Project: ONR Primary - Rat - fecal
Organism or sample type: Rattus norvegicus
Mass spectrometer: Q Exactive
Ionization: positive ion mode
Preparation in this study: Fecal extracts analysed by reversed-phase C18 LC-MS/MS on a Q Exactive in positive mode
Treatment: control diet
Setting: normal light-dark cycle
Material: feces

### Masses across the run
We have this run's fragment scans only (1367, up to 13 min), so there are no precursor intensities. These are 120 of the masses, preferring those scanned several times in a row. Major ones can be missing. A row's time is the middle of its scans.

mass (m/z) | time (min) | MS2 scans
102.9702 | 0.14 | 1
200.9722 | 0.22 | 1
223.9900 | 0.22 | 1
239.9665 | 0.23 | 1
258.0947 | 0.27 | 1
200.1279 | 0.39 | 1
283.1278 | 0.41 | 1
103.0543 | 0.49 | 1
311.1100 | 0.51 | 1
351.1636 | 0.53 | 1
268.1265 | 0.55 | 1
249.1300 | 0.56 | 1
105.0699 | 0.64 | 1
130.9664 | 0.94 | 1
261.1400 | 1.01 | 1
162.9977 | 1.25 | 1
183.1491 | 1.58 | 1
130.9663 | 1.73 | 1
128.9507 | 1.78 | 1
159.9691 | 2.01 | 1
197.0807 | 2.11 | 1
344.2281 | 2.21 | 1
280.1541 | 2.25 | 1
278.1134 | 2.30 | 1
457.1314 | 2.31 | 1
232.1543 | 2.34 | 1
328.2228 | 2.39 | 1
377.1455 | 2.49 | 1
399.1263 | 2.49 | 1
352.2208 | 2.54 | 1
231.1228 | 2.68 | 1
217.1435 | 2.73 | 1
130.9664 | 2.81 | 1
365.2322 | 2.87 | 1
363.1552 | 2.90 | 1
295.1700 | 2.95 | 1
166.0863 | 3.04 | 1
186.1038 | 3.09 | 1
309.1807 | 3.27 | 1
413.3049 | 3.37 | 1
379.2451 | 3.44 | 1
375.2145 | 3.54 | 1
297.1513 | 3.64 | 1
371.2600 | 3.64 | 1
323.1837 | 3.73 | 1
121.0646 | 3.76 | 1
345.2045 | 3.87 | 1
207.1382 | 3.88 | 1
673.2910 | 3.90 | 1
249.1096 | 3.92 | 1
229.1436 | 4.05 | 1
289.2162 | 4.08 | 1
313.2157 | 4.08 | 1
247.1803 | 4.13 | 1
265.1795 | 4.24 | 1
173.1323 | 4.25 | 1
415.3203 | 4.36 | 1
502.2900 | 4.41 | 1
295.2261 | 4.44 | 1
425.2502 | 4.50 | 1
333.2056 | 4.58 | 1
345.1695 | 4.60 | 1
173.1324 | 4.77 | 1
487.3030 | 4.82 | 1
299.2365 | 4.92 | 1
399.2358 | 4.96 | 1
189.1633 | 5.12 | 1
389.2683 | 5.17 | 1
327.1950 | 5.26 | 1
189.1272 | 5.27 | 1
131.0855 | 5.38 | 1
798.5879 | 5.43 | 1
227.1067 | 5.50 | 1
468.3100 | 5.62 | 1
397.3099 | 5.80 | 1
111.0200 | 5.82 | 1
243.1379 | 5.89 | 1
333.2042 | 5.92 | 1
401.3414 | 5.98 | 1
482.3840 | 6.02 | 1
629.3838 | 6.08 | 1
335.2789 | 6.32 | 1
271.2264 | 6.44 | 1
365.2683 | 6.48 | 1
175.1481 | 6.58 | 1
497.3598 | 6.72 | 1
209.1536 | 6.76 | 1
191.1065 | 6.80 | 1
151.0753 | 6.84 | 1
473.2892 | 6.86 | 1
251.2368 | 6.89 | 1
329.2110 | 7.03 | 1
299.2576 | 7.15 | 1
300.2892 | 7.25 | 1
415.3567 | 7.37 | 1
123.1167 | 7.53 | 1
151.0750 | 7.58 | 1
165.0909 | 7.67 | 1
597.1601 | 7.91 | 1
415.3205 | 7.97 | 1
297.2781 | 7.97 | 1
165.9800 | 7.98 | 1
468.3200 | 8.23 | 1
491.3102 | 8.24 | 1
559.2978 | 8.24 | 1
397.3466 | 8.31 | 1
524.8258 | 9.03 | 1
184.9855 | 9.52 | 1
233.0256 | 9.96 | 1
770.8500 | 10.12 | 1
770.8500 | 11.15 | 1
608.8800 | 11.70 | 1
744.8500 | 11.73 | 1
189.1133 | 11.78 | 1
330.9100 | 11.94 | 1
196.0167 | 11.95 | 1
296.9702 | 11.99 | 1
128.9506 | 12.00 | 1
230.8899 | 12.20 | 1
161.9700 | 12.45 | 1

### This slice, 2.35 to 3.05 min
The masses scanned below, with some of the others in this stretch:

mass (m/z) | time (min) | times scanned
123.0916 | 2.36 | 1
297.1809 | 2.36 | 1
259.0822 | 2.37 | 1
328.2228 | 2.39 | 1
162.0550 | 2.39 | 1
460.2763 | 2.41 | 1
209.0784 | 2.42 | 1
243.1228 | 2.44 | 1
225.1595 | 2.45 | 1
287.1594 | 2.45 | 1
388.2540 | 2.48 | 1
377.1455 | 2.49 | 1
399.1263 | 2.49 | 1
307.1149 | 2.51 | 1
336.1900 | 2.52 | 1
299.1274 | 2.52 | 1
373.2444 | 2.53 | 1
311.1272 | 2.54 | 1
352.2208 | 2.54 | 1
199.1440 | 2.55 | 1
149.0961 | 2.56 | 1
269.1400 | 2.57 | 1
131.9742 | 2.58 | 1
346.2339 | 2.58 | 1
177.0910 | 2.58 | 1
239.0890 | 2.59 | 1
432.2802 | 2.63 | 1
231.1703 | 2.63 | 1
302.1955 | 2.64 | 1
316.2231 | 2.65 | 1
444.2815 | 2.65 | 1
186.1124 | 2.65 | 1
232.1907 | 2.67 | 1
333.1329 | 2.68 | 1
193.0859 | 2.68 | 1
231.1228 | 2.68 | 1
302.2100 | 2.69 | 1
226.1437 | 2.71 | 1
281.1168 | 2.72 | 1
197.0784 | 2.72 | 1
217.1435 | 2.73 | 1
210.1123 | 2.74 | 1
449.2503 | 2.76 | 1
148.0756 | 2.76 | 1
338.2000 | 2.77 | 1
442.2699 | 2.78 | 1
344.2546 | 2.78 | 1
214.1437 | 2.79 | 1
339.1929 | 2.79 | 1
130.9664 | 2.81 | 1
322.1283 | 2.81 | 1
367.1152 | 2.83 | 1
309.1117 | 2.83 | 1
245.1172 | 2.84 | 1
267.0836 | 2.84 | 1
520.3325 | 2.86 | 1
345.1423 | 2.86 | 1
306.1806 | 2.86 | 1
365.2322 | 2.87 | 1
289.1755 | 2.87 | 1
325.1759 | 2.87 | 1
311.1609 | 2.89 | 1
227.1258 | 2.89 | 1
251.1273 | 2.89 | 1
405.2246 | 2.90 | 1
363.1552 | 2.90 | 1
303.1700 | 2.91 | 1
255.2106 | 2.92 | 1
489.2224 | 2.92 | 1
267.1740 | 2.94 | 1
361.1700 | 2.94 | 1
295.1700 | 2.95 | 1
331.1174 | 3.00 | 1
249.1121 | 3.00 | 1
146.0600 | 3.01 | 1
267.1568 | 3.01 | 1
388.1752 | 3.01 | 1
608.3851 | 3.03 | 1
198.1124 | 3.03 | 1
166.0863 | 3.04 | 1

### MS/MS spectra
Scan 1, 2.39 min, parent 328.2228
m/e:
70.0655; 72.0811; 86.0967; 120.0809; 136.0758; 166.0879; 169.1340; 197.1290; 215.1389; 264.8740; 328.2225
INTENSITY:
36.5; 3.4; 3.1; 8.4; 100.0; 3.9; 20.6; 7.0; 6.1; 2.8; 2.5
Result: C16H30N3O4+; most likely C16H29N3O4 as [M+H]+. No structure assigned. Estimated probability 0.96.
Candidates for C16H29N3O4 [M+H]+, with the chance of each:
- 8% Pro-Val-Ile, CCC(C)C(NC(=O)C(NC(=O)C1CCCN1)C(C)C)C(=O)O
- 5% Diprotin B, CC(C)CC(NC(=O)C1CCCN1C(=O)C(N)C(C)C)C(=O)O
- 87% not listed
Peak assignments:
- 328.2225: precursor
- 215.1389: C10H19N2O3+
- 197.1290: C10H17N2O2+
- 169.1340: C9H17N2O+
- 136.0758: C8H10NO+
- 120.0809: C8H10N+
- 70.0655: C4H8N+

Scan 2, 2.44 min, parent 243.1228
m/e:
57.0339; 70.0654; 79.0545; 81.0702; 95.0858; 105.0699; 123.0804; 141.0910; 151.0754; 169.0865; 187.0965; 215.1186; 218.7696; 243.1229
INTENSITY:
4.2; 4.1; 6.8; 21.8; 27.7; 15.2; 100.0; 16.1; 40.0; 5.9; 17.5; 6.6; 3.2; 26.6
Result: Ion formula C12H19O5+; adduct and structure open. Estimated probability 0.99.
Peak assignments:
- 243.1229: precursor
- 187.0965: C9H15O4+ (C3H4O lost)
- 169.0865: C9H13O3+ (C3H6O2 lost)
- 151.0754: C9H11O2+ (C3H8O3 lost)
- 141.0910: C8H13O2+
- 123.0804: C8H11O+
- 105.0699: C8H9+
- 95.0858: C7H11+
- 81.0702: C6H9+
- 79.0545: C6H7+
- 57.0339: C3H5O+

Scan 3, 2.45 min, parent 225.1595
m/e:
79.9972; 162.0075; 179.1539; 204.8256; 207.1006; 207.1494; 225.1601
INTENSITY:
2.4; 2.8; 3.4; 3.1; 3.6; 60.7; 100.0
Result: C12H21N2O2+; most likely C12H20N2O2 as [M+H]+. No structure assigned. Estimated probability 0.94.
Candidates for C12H20N2O2 [M+H]+, with the chance of each:
- 15% 8-(1-methylimidazol-2-yl)octanoic acid, Cn1ccnc1CCCCCCCC(=O)O
- 85% not listed
Peak assignments:
- 225.1601: precursor
- 207.1494: C12H19N2O+ (H2O lost)
- 179.1539: C11H19N2+ (CH2O2 lost)

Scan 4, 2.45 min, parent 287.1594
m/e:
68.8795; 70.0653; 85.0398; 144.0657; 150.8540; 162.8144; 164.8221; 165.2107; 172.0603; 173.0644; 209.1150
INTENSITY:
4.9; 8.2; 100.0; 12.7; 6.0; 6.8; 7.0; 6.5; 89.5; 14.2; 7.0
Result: Best ion formula, uncertain: C13H23N2O5+. This scan alone may not settle the call. Estimated probability 0.63.
Peak assignments:
- 172.0603: C7H10NO4+
- 144.0657: C6H10NO3+
- 85.0398: C3H5N2O+
- 70.0653: C4H8N+

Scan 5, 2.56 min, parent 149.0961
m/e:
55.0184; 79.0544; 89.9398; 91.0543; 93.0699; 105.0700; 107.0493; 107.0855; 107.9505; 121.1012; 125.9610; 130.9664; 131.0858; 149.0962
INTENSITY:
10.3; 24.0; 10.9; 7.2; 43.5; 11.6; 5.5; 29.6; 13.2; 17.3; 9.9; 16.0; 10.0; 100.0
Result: Ion formula C10H13O+; adduct and structure open. Estimated probability 1.00.
Peak assignments:
- 149.0962: precursor
- 131.0858: C10H11+ (H2O lost)
- 121.1012: C9H13+ (CO lost)
- 107.0855: C8H11+ (C2H2O lost)
- 107.0493: C7H7O+ (C3H6 lost)
- 105.0700: C8H9+ (C2H4O lost)
- 93.0699: C7H9+ (C3H4O lost)
- 91.0543: C7H7+ (C3H6O lost)
- 79.0544: C6H7+ (C4H6O lost)
- 55.0184: C3H3O+ (C7H10 lost)

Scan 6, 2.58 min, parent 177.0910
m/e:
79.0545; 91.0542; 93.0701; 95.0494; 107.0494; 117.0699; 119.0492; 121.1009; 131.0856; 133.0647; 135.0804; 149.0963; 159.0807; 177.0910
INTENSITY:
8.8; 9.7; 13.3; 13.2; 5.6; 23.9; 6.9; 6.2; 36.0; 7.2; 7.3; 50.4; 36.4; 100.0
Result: C11H13O2+; most likely C11H12O2 as [M+H]+. No structure assigned. Estimated probability 0.85.
Candidates for C11H12O2 [M+H]+, with the chance of each:
- 6% tetracyclo[6.3.0.02,6.05,9]undecane-3,11-dione, O=C1CC2C3CC(=O)C4C3CC2C14
- 4% 2,3a,5,6,7,7a-hexahydro-1H-cyclopenta[a]pentalene-3,4-dione, O=C1CCC2=C1C1C(=O)CCC1C2
- 90% not listed
Peak assignments:
- 177.0910: precursor
- 159.0807: C11H11O+ (H2O lost)
- 149.0963: C10H13O+ (CO lost)
- 135.0804: C9H11O+ (C2H2O lost)
- 133.0647: C9H9O+ (C2H4O lost)
- 131.0856: C10H11+ (CH2O2 lost)
- 121.1009: C9H13+ (C2O2 lost)
- 119.0492: C8H7O+ (C3H6O lost)
- 117.0699: C9H9+ (C2H4O2 lost)
- 107.0494: C7H7O+ (C4H6O lost)
- 95.0494: C6H7O+ (C5H6O lost)
- 93.0701: C7H9+ (C4H4O2 lost)
- 91.0542: C7H7+ (C4H6O2 lost)
- 79.0545: C6H7+ (C5H6O2 lost)

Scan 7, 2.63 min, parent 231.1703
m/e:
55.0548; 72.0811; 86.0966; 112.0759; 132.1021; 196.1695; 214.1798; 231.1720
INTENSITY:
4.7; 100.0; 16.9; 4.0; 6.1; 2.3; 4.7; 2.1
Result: C11H23N2O3+; most likely C11H22N2O3 as [M+H]+. No structure assigned. Estimated probability 0.99. Class: Carboxylic acids and derivatives.
Candidates for C11H22N2O3 [M+H]+, with the chance of each:
- 8% Valylleucine, CC(C)CC(NC(=O)C(N)C(C)C)C(=O)O
- 5% ValylIsoleucine, CCC(C)C(NC(=O)C(N)C(C)C)C(=O)O
- 87% not listed
Peak assignments:
- 231.1720: precursor
- 132.1021: C6H14NO2+ (C5H9NO lost)
- 86.0966: C5H12N+
- 72.0811: C4H10N+
- 55.0548: C4H7+

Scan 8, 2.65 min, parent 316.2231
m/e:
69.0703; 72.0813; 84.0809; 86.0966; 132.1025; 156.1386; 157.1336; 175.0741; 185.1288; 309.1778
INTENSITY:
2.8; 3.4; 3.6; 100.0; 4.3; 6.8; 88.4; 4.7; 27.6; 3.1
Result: C15H30N3O4+; most likely C15H29N3O4 as [M+H]+. No structure assigned. Estimated probability 0.99.
Candidates for C15H29N3O4 [M+H]+, with the chance of each:
- 8% Ala-Ile-Ile, CCC(C)C(NC(=O)C(NC(=O)C(C)N)C(C)CC)C(=O)O
- 6% Ala-Ile-Leu, CCC(C)C(NC(=O)C(C)N)C(=O)NC(CC(C)C)C(=O)O
- 5% Ala-Leu-Ile, CCC(C)C(NC(=O)C(CC(C)C)NC(=O)C(C)N)C(=O)O
- 3% Ala-Leu-Leu, CC(C)CC(NC(=O)C(CC(C)C)NC(=O)C(C)N)C(=O)O
- 78% not listed
Peak assignments:
- 185.1288: C9H17N2O2+
- 157.1336: C8H17N2O+
- 156.1386: C9H18NO+
- 132.1025: C6H14NO2+
- 86.0966: C5H12N+

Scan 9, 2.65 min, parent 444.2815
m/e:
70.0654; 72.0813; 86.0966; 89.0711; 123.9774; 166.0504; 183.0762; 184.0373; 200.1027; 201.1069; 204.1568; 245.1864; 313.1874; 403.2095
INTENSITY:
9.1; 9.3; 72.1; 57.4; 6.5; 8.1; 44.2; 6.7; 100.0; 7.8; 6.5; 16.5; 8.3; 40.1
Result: C20H38N5O6+; most likely C20H37N5O6 as [M+H]+. No structure assigned. Estimated probability 0.98.
Candidates for C20H37N5O6 [M+H]+, with the chance of each:
- 7% CC(C)CC(NC(=O)C(CC(C)C)NC(=O)C(CCC(N)=O)NC(=O)C(C)N)C(=O)O (in silico)
- 3% CCC(C)C(NC(=O)C(CC(C)C)NC(=O)C(CCC(N)=O)NC(=O)C(C)N)C(=O)O (in silico)
- 90% not listed
Peak assignments:
- 313.1874: C14H25N4O4+
- 245.1864: C12H25N2O3+
- 200.1027: C8H14N3O3+
- 183.0762: C8H11N2O3+
- 166.0504: C8H8NO3+
- 89.0711: C3H9N2O+
- 86.0966: C5H12N+
- 72.0813: C4H10N+
- 70.0654: C4H8N+

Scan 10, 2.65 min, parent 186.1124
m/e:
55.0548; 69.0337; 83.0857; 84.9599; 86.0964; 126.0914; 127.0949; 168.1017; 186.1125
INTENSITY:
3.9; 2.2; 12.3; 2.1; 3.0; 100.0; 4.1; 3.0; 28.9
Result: Ion formula C9H16NO3+; adduct and structure open. Estimated probability 0.99.
Peak assignments:
- 186.1125: precursor
- 126.0914: C7H12NO+ (C2H4O2 lost)
- 83.0857: C6H11+

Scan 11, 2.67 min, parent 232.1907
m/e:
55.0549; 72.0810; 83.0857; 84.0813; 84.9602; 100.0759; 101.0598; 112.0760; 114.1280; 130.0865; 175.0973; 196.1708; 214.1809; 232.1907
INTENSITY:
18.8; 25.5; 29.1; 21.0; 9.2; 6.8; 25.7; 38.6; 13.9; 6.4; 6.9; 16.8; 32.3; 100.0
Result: C12H26NO3+; most likely C12H25NO3 as [M+H]+. No structure assigned. Estimated probability 0.94.
Peak assignments:
- 232.1907: precursor
- 214.1809: C12H24NO2+ (H2O lost)
- 130.0865: C6H12NO2+
- 114.1280: C7H16N+
- 112.0760: C6H10NO+
- 101.0598: C5H9O2+
- 100.0759: C5H10NO+
- 84.0813: C5H10N+
- 83.0857: C6H11+
- 72.0810: C4H10N+
- 55.0549: C4H7+

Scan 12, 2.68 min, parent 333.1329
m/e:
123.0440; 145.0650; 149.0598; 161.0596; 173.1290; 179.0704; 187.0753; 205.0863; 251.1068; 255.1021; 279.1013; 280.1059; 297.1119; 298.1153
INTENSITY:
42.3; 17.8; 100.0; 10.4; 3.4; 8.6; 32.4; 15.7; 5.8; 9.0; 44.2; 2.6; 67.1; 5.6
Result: Ion formula C18H21O6+; adduct and structure open. Estimated probability 1.00.
Peak assignments:
- 297.1119: C18H17O4+ (2 H2O lost)
- 279.1013: C18H15O3+ (3 H2O lost)
- 255.1021: C16H15O3+ (C2H6O3 lost)
- 251.1068: C17H15O2+
- 205.0863: C12H13O3+
- 187.0753: C12H11O2+
- 179.0704: C10H11O3+
- 161.0596: C10H9O2+
- 149.0598: C9H9O2+
- 145.0650: C10H9O+
- 123.0440: C7H7O2+

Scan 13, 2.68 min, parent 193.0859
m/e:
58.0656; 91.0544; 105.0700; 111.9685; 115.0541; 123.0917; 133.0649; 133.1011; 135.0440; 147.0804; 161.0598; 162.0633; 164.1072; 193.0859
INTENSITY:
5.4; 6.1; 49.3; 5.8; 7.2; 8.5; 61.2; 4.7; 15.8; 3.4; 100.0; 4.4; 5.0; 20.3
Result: Neutral formula C11H14O4 ([M+H-H2O]+); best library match Sinapyl alcohol, SMILES COc1cc(C=CCO)cc(OC)c1O. Isomers are not excluded.
Peak assignments:
- 193.0859: precursor
- 161.0598: C10H9O2+ (CH4O lost)
- 135.0440: C8H7O2+ (C3H6O lost)
- 133.0649: C9H9O+ (C2H4O2 lost)
- 115.0541: C9H7+ (C2H6O3 lost)
- 105.0700: C8H9+ (C3H4O3 lost)
- 91.0544: C7H7+ benzyl/tropylium

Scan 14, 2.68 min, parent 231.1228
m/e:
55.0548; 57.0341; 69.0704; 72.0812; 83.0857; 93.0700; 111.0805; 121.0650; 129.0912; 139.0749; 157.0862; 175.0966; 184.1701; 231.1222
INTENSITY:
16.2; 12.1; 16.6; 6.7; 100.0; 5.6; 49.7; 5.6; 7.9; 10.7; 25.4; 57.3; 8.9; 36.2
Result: C11H19O5+; most likely C11H18O5 as [M+H]+. No structure assigned. Estimated probability 0.85.
Candidates for C11H18O5 [M+H]+, with the chance of each:
- 29% 8-(oxiran-2-ylmethoxy)-8-oxooctanoic acid, O=C(O)CCCCCCC(=O)OCC1CO1
- 71% not listed
Peak assignments:
- 231.1222: precursor
- 175.0966: C8H15O4+ (C3H4O lost)
- 157.0862: C8H13O3+ (C3H6O2 lost)
- 139.0749: C8H11O2+ (C3H8O3 lost)
- 129.0912: C7H13O2+
- 121.0650: C8H9O+
- 111.0805: C7H11O+
- 93.0700: C7H9+
- 83.0857: C6H11+
- 69.0704: C5H9+
- 57.0341: C3H5O+
- 55.0548: C4H7+

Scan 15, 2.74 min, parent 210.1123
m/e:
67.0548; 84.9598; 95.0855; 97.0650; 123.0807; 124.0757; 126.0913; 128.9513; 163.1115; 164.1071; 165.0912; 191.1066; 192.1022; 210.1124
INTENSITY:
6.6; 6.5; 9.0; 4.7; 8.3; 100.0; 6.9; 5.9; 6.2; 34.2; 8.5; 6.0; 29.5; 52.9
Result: C11H16NO3+; most likely C11H15NO3 as [M+H]+. No structure assigned. Estimated probability 0.76.
Peak assignments:
- 210.1124: precursor
- 192.1022: C11H14NO2+ (H2O lost)
- 165.0912: C10H13O2+ (CH3NO lost)
- 164.1071: C10H14NO+ (CH2O2 lost)
- 126.0913: C7H12NO+ (C4H4O2 lost)
- 124.0757: C7H10NO+ (C4H6O2 lost)
- 123.0807: C8H11O+ (C3H5NO2 lost)
- 97.0650: C6H9O+
- 95.0855: C7H11+
- 67.0548: C5H7+

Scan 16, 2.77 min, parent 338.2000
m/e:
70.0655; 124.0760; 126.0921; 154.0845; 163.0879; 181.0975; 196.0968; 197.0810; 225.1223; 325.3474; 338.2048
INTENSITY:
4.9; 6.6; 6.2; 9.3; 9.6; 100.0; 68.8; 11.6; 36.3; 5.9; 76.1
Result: Fragments with one fitting formula: 126.0921 C7H12NO+, 124.0760 C7H10NO+.

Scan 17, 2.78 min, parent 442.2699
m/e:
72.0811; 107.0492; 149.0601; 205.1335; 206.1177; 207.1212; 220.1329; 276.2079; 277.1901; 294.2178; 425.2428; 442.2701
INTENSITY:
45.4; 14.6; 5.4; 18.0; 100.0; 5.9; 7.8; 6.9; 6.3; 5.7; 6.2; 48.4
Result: C25H36N3O4+; most likely C25H35N3O4 as [M+H]+. No structure assigned. Estimated probability 0.97. Class: Phenols.
Candidates for C25H35N3O4 [M+H]+, with the chance of each:
- 17% NCCCCN(CCCNC(=O)CCc1ccc(O)cc1)C(=O)CCc1ccc(O)cc1 (in silico)
- 3% O=C(CCc1ccc(O)cc1)NCCCCNCCCNC(=O)CCc1ccc(O)cc1 (in silico)
- 80% not listed
Peak assignments:
- 442.2701: precursor
- 425.2428: C25H33N2O4+ (NH3 lost)
- 294.2178: C16H28N3O2+
- 276.2079: C16H26N3O+
- 220.1329: C13H18NO2+
- 206.1177: C12H16NO2+
- 205.1335: C12H17N2O+
- 149.0601: C9H9O2+
- 107.0492: C7H7O+
- 72.0811: C4H10N+

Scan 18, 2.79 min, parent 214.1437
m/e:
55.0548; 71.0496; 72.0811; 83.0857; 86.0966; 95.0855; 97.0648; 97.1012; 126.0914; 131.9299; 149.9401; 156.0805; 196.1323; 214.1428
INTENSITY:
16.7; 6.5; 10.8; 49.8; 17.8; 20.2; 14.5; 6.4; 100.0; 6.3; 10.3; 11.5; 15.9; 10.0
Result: Ion formula C11H20NO3+; adduct and structure open. Estimated probability 1.00.
Peak assignments:
- 214.1428: precursor
- 126.0914: C7H12NO+ (C4H8O2 lost)
- 97.1012: C7H13+
- 97.0648: C6H9O+
- 95.0855: C7H11+
- 86.0966: C5H12N+
- 83.0857: C6H11+
- 72.0811: C4H10N+
- 71.0496: C4H7O+
- 55.0548: C4H7+

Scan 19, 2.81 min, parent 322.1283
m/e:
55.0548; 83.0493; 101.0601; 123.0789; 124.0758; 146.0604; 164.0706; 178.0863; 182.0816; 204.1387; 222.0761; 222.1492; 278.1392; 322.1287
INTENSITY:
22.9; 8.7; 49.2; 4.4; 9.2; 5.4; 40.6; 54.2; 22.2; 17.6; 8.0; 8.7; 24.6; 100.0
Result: Ion formula C16H20NO6+; adduct and structure open. Estimated probability 0.98.
Peak assignments:
- 322.1287: precursor
- 278.1392: C15H20NO4+ (CO2 lost)
- 222.1492: C13H20NO2+ (C3O4 lost)
- 222.0761: C11H12NO4+
- 204.1387: C13H18NO+
- 182.0816: C9H12NO3+
- 178.0863: C10H12NO2+
- 164.0706: C9H10NO2+
- 146.0604: C9H8NO+
- 124.0758: C7H10NO+
- 101.0601: C5H9O2+
- 83.0493: C5H7O+
- 55.0548: C4H7+

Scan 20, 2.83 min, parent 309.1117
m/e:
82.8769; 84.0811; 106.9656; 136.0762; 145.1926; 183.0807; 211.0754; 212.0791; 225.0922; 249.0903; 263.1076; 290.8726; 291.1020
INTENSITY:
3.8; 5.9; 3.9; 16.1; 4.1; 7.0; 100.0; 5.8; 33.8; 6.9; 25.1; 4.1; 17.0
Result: Ion formula C19H17O4+; adduct and structure open. Estimated probability 1.00.
Peak assignments:
- 291.1020: C19H15O3+ (H2O lost)
- 263.1076: C18H15O2+ (CH2O2 lost)
- 249.0903: C17H13O2+ (C2H4O2 lost)
- 225.0922: C15H13O2+ (C4H4O2 lost)
- 211.0754: C14H11O2+ (C5H6O2 lost)
- 183.0807: C13H11O+

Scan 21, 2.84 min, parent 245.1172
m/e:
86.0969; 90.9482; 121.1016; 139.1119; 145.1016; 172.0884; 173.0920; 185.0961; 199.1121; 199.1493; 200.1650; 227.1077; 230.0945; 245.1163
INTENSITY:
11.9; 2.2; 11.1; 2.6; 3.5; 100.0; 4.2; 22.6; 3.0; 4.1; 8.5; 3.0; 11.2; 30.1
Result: Formula only (level 4): ion C15H17O3+; adduct uncertain.
Peak assignments:
- 245.1163: precursor
- 230.0945: C14H14O3+•
- 185.0961: C13H13O+ (C2H4O2 lost)
- 172.0884: C12H12O+•
- 121.1016: C9H13+

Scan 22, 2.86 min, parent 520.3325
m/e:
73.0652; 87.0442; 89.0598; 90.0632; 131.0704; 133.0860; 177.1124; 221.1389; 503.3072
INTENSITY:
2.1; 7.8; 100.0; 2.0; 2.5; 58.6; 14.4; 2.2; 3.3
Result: Level 2: undecaethylene glycol | C22H46O12 | [M+NH4]+ | OCCOCCOCCOCCOCCOCCOCCOCCOCCOCCOCCO. Class: Organic oxygen compounds / Organooxygen compounds.
Peak assignments:
- 503.3072: C22H47O12+ (NH3 lost)
- 221.1389: C10H21O5+ (*CCOCCOCCOCCOCCO)
- 177.1124: C8H17O4+ (*CCOCCOCCOCCO)
- 133.0860: C6H13O3+ (*CCOCCOCCO)
- 131.0704: C6H11O3+
- 89.0598: C4H9O2+ (*CCOCCO)
- 87.0442: C4H7O2+
- 73.0652: C4H9O+

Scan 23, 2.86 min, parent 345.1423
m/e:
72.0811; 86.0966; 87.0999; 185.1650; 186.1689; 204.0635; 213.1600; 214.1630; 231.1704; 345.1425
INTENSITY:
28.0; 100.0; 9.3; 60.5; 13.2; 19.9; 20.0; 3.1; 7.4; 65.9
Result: Fragments with one fitting formula: 86.0966 C5H12N+, 72.0811 C4H10N+. Commonly read as 86.0966 (leucine or isoleucine immonium), though other structures fit. Formula candidates: C13H26KN2O6+, score 0.14.

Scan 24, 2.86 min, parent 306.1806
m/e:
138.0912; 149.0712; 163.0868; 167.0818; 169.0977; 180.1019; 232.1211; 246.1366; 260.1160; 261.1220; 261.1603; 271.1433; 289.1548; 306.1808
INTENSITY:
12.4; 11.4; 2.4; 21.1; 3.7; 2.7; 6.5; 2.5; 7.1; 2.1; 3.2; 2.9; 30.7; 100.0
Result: Best ion formula, uncertain: C16H24N3O3+. Estimated probability 0.86.
Peak assignments:
- 306.1808: precursor
- 289.1548: C16H21N2O3+ (NH3 lost)
- 271.1433: C16H19N2O2+ (H2O + NH3 lost)
- 261.1603: C15H21N2O2+ (CH3NO lost)
- 260.1160: C14H16N2O3+•
- 232.1211: C13H16N2O2+•
- 180.1019: C10H14NO2+
- 169.0977: C8H13N2O2+
- 167.0818: C8H11N2O2+
- 163.0868: C9H11N2O+
- 149.0712: C8H9N2O+
- 138.0912: C8H12NO+

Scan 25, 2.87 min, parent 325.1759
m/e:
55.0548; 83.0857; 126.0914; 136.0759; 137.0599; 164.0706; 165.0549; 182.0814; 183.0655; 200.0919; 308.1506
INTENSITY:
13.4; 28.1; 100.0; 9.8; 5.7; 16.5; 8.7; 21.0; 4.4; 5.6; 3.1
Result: Best ion formula, uncertain: C16H25N2O5+. Estimated probability 0.58.
Peak assignments:
- 200.0919: C9H14NO4+
- 183.0655: C9H11O4+
- 182.0814: C9H12NO3+
- 165.0549: C9H9O3+
- 164.0706: C9H10NO2+
- 137.0599: C8H9O2+
- 136.0759: C8H10NO+
- 126.0914: C7H12NO+
- 83.0857: C6H11+
- 55.0548: C4H7+

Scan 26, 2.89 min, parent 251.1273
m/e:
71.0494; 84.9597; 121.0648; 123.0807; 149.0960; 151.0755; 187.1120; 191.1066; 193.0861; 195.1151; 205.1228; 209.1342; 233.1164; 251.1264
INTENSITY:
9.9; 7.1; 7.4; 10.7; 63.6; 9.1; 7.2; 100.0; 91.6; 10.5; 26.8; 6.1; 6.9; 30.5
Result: C14H19O4+; most likely C14H18O4 as [M+H]+. No structure assigned. Estimated probability 0.92.
Peak assignments:
- 251.1264: precursor
- 205.1228: C13H17O2+ (CH2O2 lost)
- 193.0861: C11H13O3+ (C3H6O lost)
- 191.1066: C12H15O2+ (C2H4O2 lost)
- 187.1120: C13H15O+ (CH2O2 + H2O lost)
- 151.0755: C9H11O2+
- 149.0960: C10H13O+
- 123.0807: C8H11O+
- 121.0648: C8H9O+
- 71.0494: C4H7O+

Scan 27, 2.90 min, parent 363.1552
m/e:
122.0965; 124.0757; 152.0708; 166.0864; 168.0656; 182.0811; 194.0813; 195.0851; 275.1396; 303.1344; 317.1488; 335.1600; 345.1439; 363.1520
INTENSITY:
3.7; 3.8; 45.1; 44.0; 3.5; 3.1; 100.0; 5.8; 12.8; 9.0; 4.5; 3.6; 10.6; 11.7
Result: Best ion formula, uncertain: C18H23N2O6+. Estimated probability 0.50.
Peak assignments:
- 363.1520: precursor
- 345.1439: C18H21N2O5+ (H2O lost)
- 317.1488: C17H21N2O4+ (CH2O2 lost)
- 303.1344: C16H19N2O4+ (C2H4O2 lost)
- 275.1396: C15H19N2O3+ (C3H4O3 lost)
- 194.0813: C10H12NO3+
- 166.0864: C9H12NO2+
- 152.0708: C8H10NO2+

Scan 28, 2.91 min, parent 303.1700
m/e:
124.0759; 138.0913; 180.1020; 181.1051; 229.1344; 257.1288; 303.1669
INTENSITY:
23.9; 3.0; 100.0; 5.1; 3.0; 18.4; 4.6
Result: Best ion formula, uncertain: C17H23N2O3+. Estimated probability 0.53.
Peak assignments:
- 257.1288: C15H17N2O2+ (C2H6O lost)
- 180.1020: C10H14NO2+
- 124.0759: C7H10NO+

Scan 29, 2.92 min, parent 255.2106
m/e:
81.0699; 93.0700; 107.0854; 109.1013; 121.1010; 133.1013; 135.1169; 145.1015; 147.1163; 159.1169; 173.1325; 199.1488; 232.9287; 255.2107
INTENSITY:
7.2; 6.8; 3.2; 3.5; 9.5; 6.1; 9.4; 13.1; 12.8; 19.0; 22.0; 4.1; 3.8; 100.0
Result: Ion formula C19H27+; adduct and structure open. Estimated probability 1.00. Class: Steroids and steroid derivatives.
Peak assignments:
- 255.2107: precursor
- 199.1488: C15H19+ (C4H8 lost)
- 173.1325: C13H17+ (C6H10 lost)
- 159.1169: C12H15+ (C7H12 lost)
- 147.1163: C11H15+
- 145.1015: C11H13+
- 135.1169: C10H15+
- 133.1013: C10H13+
- 121.1010: C9H13+
- 109.1013: C8H13+
- 107.0854: C8H11+
- 93.0700: C7H9+
- 81.0699: C6H9+

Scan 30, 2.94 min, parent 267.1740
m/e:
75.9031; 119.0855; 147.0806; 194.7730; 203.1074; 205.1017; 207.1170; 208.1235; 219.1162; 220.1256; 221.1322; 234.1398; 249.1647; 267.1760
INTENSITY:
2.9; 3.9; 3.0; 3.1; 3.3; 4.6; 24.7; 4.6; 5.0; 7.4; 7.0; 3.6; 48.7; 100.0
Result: Ion formula C19H23O+; adduct and structure open. Estimated probability 0.99.
Peak assignments:
- 267.1760: precursor
- 249.1647: C19H21+ (H2O lost)
- 221.1322: C17H17+ (C2H6O lost)
- 220.1256: C17H16+•
- 219.1162: C17H15+
- 207.1170: C16H15+ (C3H8O lost)
- 205.1017: C16H13+
- 147.0806: C10H11O+
- 119.0855: C9H11+

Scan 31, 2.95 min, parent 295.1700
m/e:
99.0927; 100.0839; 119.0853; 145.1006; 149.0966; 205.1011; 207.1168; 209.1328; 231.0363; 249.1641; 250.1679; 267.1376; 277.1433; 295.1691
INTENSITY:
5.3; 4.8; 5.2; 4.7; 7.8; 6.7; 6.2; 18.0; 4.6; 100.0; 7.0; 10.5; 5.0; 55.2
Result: Ion formula C20H23O2+; adduct and structure open. Estimated probability 1.00.
Peak assignments:
- 295.1691: precursor
- 267.1376: C18H19O2+ (C2H4 lost)
- 249.1641: C19H21+ (CH2O2 lost)
- 209.1328: C16H17+ (C4H6O2 lost)
- 207.1168: C16H15+ (C4H8O2 lost)
- 205.1011: C16H13+ (C4H10O2 lost)
- 149.0966: C10H13O+
- 145.1006: C11H13+
- 119.0853: C9H11+

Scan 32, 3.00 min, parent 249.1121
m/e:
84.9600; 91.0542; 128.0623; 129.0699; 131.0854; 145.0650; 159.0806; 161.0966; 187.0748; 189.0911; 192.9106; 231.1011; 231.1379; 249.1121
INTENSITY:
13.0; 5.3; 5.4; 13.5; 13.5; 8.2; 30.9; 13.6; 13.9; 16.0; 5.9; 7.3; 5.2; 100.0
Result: Ion formula C14H17O4+; adduct and structure open. Estimated probability 1.00.
Peak assignments:
- 249.1121: precursor
- 231.1011: C14H15O3+ (H2O lost)
- 189.0911: C12H13O2+ (C2H4O2 lost)
- 187.0748: C12H11O2+ (C2H6O2 lost)
- 161.0966: C11H13O+ (C3H4O3 lost)
- 159.0806: C11H11O+ (C3H6O3 lost)
- 145.0650: C10H9O+
- 131.0854: C10H11+
- 129.0699: C10H9+
- 128.0623: C10H8+•
- 91.0542: C7H7+

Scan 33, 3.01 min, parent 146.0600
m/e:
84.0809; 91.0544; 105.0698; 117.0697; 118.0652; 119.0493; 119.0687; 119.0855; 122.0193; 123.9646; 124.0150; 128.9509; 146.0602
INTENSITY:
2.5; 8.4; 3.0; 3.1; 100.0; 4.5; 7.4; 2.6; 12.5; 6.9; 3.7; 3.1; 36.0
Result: Ion formula C9H8NO+; adduct and structure open. Estimated probability 1.00. Class: Indoles and derivatives.
Peak assignments:
- 146.0602: precursor
- 119.0493: C8H7O+ (HCN lost)
- 118.0652: C8H8N+ (CO lost)
- 91.0544: C7H7+ (C2HNO lost)

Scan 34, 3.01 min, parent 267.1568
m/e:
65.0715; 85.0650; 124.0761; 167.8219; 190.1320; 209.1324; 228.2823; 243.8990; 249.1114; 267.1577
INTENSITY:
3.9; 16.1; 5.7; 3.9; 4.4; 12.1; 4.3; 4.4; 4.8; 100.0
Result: Ion formula C13H24NaO4+; adduct and structure open. This scan alone may not settle the call.

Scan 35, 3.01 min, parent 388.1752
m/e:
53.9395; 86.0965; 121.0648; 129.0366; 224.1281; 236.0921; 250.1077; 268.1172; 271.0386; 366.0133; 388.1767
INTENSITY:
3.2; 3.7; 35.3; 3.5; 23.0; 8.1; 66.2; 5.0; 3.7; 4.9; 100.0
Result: Ion formula C21H26NO6+; adduct and structure open. Estimated probability 0.90.
Peak assignments:
- 388.1767: precursor
- 268.1172: C13H18NO5+
- 250.1077: C13H16NO4+
- 236.0921: C12H14NO4+
- 224.1281: C12H18NO3+
- 121.0648: C8H9O+
- 86.0965: C5H12N+

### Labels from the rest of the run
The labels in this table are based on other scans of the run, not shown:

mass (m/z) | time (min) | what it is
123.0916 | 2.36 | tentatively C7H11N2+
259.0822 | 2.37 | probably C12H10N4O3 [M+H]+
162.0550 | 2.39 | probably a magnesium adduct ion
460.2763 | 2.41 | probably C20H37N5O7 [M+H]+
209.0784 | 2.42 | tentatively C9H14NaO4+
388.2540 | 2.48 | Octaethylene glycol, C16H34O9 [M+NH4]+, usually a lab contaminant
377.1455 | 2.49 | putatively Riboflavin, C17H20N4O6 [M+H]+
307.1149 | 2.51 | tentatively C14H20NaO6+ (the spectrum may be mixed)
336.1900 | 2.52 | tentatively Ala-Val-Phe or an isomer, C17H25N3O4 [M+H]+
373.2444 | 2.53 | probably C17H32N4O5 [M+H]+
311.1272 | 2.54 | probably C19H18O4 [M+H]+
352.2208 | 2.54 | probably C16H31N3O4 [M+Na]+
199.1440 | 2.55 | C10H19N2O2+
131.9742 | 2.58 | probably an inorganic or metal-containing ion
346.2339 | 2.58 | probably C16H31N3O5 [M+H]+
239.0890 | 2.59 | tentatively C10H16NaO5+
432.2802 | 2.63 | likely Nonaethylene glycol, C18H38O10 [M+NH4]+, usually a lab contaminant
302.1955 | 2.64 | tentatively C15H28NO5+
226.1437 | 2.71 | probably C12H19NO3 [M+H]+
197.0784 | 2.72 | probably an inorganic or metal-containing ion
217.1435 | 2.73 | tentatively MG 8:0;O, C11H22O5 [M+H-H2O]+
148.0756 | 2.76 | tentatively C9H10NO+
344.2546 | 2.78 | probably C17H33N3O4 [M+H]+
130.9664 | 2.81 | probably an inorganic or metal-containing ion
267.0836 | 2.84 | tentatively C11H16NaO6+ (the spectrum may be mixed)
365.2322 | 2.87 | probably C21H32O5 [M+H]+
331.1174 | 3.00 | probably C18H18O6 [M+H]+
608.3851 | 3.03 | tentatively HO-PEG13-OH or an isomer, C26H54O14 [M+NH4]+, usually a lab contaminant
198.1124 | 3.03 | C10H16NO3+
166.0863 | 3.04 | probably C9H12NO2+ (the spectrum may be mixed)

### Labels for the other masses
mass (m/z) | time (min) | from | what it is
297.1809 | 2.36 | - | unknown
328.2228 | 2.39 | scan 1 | probably C16H29N3O4 [M+H]+
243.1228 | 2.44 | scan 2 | C12H19O5+
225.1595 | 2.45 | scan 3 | probably C12H20N2O2 [M+H]+
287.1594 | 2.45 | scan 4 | tentatively C13H23N2O5+
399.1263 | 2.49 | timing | probably [M+Na]+ of the molecule that gives 377.1455 (putatively Riboflavin)
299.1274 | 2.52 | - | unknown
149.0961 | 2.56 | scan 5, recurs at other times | C10H13O+ (perhaps background, or a peak's tail)
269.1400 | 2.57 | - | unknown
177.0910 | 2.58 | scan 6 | probably C11H12O2 [M+H]+
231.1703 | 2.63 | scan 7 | probably C11H22N2O3 [M+H]+
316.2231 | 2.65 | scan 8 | probably C15H29N3O4 [M+H]+
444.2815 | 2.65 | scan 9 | probably C20H37N5O6 [M+H]+
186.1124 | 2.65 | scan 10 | C9H16NO3+
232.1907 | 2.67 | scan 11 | probably C12H25NO3 [M+H]+
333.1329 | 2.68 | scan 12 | C18H21O6+
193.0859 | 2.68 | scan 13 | putatively Sinapyl alcohol, C11H14O4 [M+H-H2O]+
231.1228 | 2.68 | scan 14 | probably C11H18O5 [M+H]+
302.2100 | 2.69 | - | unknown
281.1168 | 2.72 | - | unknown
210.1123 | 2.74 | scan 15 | probably C11H15NO3 [M+H]+
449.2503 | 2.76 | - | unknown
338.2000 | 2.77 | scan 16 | unknown
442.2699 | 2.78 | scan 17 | probably C25H35N3O4 [M+H]+
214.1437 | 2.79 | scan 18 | C11H20NO3+
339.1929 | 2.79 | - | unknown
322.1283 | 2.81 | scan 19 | C16H20NO6+
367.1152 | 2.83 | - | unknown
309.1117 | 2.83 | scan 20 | C19H17O4+
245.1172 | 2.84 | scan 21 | C15H17O3+
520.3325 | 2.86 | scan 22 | putatively undecaethylene glycol, C22H46O12 [M+NH4]+, usually a lab contaminant
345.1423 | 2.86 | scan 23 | unknown
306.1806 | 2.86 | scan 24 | tentatively C16H24N3O3+
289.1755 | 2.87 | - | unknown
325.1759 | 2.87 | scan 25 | tentatively C16H25N2O5+
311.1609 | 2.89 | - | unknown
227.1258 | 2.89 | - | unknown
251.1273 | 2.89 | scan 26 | probably C14H18O4 [M+H]+
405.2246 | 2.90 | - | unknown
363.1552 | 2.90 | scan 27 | tentatively C18H23N2O6+
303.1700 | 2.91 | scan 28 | tentatively C17H23N2O3+
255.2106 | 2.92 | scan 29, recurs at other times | C19H27+ (perhaps background, or a peak's tail)
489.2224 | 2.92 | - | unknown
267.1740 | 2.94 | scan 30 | C19H23O+
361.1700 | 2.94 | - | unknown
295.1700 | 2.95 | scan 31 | C20H23O2+
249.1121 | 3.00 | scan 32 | C14H17O4+
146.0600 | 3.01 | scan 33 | C9H8NO+
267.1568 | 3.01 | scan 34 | probably C13H24NaO4+
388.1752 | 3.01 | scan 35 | C21H26NO6+

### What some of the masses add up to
- At 2.49 min, 2 masses probably come from one molecule, putatively Riboflavin (C17H20N4O6): 377.1455 [M+H]+ and 399.1263 [M+Na]+.